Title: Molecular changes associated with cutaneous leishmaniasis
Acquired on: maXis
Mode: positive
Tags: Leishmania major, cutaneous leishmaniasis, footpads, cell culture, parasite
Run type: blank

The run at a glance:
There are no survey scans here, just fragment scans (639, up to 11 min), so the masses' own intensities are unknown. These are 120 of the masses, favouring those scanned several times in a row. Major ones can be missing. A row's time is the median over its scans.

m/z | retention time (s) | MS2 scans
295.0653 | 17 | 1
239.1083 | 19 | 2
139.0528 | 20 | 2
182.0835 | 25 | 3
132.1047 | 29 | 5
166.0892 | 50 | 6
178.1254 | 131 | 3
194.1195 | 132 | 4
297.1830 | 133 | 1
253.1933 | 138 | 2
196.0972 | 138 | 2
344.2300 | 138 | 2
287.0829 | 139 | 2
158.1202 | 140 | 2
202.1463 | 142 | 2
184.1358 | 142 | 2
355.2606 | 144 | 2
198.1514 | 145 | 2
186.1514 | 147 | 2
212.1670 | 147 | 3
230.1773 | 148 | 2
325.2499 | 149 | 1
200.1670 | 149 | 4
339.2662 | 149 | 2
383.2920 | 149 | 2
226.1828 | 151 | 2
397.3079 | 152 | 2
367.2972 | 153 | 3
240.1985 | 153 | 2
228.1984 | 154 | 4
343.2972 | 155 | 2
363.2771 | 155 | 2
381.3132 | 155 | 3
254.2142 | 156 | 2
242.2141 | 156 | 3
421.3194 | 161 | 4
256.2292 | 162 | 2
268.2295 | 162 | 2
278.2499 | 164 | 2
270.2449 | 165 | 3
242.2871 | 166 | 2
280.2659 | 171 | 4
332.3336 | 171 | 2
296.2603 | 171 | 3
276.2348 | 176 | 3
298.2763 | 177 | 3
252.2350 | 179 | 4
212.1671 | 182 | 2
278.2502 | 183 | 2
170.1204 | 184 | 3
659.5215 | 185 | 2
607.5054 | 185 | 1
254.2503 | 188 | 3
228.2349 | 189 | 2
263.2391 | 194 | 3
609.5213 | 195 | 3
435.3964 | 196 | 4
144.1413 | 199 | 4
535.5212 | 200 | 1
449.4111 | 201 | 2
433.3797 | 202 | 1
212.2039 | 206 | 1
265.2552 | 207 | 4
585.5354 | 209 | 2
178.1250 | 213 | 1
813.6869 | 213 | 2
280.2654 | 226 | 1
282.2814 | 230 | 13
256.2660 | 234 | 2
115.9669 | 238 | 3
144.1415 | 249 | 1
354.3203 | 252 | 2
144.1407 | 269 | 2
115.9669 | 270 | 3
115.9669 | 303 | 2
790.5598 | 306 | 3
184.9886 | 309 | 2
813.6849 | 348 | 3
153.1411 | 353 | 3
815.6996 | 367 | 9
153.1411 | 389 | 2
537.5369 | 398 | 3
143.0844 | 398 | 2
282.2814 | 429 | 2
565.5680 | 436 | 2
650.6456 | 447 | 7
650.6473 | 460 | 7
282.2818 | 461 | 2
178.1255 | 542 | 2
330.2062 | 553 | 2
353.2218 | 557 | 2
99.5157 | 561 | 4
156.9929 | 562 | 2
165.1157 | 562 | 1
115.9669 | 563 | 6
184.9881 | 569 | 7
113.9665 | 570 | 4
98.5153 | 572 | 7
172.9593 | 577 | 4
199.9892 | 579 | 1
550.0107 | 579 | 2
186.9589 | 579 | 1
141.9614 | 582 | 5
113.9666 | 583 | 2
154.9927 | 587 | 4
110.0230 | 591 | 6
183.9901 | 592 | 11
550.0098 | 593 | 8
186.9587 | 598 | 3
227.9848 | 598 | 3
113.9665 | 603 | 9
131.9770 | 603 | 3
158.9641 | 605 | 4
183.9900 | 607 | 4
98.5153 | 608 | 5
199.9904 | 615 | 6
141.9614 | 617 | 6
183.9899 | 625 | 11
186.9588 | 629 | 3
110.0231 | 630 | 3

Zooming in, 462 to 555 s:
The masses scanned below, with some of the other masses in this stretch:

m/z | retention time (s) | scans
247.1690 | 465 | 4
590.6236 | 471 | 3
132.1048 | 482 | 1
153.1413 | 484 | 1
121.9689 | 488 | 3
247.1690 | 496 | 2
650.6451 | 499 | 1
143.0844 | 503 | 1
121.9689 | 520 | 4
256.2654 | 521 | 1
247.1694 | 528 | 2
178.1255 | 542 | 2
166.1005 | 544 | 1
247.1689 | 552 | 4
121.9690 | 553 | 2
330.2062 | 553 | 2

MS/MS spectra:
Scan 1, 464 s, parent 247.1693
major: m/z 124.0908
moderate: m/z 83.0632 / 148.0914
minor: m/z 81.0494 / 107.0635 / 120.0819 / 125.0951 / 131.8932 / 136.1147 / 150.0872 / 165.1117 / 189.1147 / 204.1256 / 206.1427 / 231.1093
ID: Best ion formula, uncertain: C12H19N6+. This scan alone may not settle the call. Some main peaks are unassigned, so the spectrum may be mixed.

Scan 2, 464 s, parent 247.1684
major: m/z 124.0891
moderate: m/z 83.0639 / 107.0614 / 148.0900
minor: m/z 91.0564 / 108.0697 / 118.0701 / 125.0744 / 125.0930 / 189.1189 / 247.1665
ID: Best ion formula, uncertain: C12H19N6+. This scan alone may not settle the call. Some main peaks are unassigned, so the spectrum may be mixed.

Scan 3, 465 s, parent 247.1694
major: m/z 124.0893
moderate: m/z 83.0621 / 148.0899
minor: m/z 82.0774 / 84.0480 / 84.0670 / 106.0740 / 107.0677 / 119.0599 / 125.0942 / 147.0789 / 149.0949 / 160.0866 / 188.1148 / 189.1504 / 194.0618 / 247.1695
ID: Best ion formula, uncertain: C16H23O2+.
Peaks: m/z 247.1695 precursor | m/z 149.0949 C10H13O+ (C6H10O lost) | m/z 147.0789 C10H11O+

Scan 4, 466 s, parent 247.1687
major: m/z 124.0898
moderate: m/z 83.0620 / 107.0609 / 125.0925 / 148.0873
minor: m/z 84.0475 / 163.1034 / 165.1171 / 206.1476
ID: Best ion formula, uncertain: C12H19N6+. This scan alone may not settle the call. Some main peaks are unassigned, so the spectrum may be mixed.

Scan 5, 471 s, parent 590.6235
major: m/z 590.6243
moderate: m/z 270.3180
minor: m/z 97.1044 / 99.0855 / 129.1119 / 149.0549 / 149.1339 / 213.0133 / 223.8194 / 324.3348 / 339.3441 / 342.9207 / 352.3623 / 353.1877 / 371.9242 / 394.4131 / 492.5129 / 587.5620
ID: Best ion formula, uncertain: C40H80NO+.

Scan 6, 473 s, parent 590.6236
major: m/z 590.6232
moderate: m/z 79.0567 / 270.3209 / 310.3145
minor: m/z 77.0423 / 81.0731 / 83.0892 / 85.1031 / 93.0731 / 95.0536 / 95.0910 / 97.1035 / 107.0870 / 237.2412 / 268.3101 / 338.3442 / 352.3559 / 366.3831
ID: Best ion formula, uncertain: C40H80NO+.

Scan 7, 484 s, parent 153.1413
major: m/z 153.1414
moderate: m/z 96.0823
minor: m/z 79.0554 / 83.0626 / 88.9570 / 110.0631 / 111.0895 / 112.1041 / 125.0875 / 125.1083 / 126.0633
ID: No confident formula. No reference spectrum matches.

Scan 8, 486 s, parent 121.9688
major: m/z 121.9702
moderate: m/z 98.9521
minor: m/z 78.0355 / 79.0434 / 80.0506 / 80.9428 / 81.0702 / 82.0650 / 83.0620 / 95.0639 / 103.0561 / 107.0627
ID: Likely iron adduct ion: FeC4H4N+.

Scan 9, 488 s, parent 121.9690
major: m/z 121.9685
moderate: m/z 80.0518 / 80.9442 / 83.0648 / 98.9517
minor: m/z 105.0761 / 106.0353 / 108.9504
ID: Likely iron adduct ion: FeC4H4N+.

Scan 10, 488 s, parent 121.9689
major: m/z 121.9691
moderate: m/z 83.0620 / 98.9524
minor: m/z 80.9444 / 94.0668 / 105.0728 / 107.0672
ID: Likely inorganic or metal-containing ion.

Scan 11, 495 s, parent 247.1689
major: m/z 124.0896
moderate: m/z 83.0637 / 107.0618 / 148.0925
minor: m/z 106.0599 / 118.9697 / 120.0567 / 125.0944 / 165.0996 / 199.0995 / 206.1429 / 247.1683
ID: Best ion formula, uncertain: C16H23O2+. This scan alone may not settle the call.

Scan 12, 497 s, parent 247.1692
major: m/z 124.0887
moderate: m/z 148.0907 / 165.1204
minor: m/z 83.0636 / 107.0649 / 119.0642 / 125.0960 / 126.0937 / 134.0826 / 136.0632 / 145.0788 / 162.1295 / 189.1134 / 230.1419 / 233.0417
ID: Best ion formula, uncertain: C16H23O2+. This scan alone may not settle the call.

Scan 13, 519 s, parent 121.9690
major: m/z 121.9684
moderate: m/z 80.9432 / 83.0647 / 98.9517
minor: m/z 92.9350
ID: Likely iron adduct ion: FeC4H4N+. This scan alone may not settle the call.

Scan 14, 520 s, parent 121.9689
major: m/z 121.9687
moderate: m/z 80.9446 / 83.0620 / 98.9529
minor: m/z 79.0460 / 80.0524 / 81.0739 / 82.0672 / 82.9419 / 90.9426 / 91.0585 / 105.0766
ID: Likely iron adduct ion: FeC4H4N+.

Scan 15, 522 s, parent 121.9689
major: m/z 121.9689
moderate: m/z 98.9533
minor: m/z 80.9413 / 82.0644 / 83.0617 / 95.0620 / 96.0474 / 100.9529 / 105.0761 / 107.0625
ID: Likely inorganic or metal-containing ion.

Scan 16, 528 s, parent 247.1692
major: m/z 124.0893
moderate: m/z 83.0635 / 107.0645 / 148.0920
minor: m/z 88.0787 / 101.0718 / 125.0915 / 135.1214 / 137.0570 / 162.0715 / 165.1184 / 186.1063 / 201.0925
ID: Best ion formula, uncertain: C12H19N6+. This scan alone may not settle the call. Some main peaks are unassigned, so the spectrum may be mixed.

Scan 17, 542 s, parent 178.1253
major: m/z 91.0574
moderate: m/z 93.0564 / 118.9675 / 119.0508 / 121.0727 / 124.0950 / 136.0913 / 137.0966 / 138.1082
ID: Best ion formula, uncertain: C8H20NOS+. This scan alone may not settle the call.

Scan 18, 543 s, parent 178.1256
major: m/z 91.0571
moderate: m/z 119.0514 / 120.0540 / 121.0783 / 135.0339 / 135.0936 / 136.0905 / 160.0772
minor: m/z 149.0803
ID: Best ion formula, uncertain: C8H20NOS+. This scan alone may not settle the call.
Peaks: m/z 119.0514 C5H11OS+ (C3H9N lost) | m/z 91.0571 C4H11S+ (C4H9NO lost)

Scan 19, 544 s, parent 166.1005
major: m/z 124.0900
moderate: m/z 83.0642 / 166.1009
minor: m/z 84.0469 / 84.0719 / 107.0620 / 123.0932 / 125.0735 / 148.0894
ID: Ion C8H12N3O+, likely [M+H]+ of C8H11N3O; structure open. Some main peaks are unassigned, so the spectrum may be mixed.

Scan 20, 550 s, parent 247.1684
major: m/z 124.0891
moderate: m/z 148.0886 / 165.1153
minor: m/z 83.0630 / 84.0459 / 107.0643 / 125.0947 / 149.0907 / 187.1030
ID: Possibly a dimer of the ion at 124.0891. Candidate ion formulas, none certain: C16H23O2+, score 0.64. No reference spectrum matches.

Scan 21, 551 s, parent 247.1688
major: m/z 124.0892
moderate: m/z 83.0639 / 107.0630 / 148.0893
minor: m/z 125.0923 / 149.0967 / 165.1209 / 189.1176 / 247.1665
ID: Possibly a dimer of the ion at 124.0892. Candidate ion formulas, none certain: C16H23O2+, score 0.38. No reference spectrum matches.

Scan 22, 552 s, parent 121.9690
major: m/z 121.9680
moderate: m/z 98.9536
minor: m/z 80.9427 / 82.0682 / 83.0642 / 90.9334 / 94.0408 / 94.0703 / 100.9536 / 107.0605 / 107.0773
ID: Likely inorganic or metal-containing ion.

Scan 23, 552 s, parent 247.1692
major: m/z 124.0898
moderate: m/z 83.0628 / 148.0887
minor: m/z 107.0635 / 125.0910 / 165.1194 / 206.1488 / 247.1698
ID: Possibly a dimer of the ion at 124.0898. Candidate ion formulas, none certain: C16H23O2+, score 0.64. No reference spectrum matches.

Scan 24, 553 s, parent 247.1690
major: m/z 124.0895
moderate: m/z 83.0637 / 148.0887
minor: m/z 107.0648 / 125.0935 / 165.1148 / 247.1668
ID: Possibly a dimer of the ion at 124.0895. Candidate ion formulas, none certain: C16H23O2+, score 0.49. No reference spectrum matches.

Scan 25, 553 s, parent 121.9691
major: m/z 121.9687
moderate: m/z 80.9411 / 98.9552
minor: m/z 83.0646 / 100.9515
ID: Likely inorganic or metal-containing ion.

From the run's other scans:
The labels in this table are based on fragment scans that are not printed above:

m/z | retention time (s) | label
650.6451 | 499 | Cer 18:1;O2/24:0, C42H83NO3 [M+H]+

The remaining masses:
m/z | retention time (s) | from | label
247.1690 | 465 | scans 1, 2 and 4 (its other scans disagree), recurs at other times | tentatively C12H19N6+ (the spectrum may be mixed) (perhaps background, or a peak's tail)
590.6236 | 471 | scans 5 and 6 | tentatively C40H80NO+
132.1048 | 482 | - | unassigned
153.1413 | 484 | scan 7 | unassigned
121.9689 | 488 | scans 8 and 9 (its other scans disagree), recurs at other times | probably an iron adduct ion (perhaps background, or a peak's tail)
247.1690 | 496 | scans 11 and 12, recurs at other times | tentatively C16H23O2+ (perhaps background, or a peak's tail)
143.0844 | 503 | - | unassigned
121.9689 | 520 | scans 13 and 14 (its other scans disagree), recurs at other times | probably an iron adduct ion (perhaps background, or a peak's tail)
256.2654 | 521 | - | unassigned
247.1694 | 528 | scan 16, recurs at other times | tentatively C12H19N6+ (the spectrum may be mixed) (perhaps background, or a peak's tail)
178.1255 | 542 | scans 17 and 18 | tentatively C8H20NOS+
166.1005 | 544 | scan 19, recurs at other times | probably C8H11N3O [M+H]+ (the spectrum may be mixed) (perhaps background, or a peak's tail)
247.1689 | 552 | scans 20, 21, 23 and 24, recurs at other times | unassigned (perhaps background, or a peak's tail)
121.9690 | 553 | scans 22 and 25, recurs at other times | probably an inorganic or metal-containing ion (perhaps background, or a peak's tail)
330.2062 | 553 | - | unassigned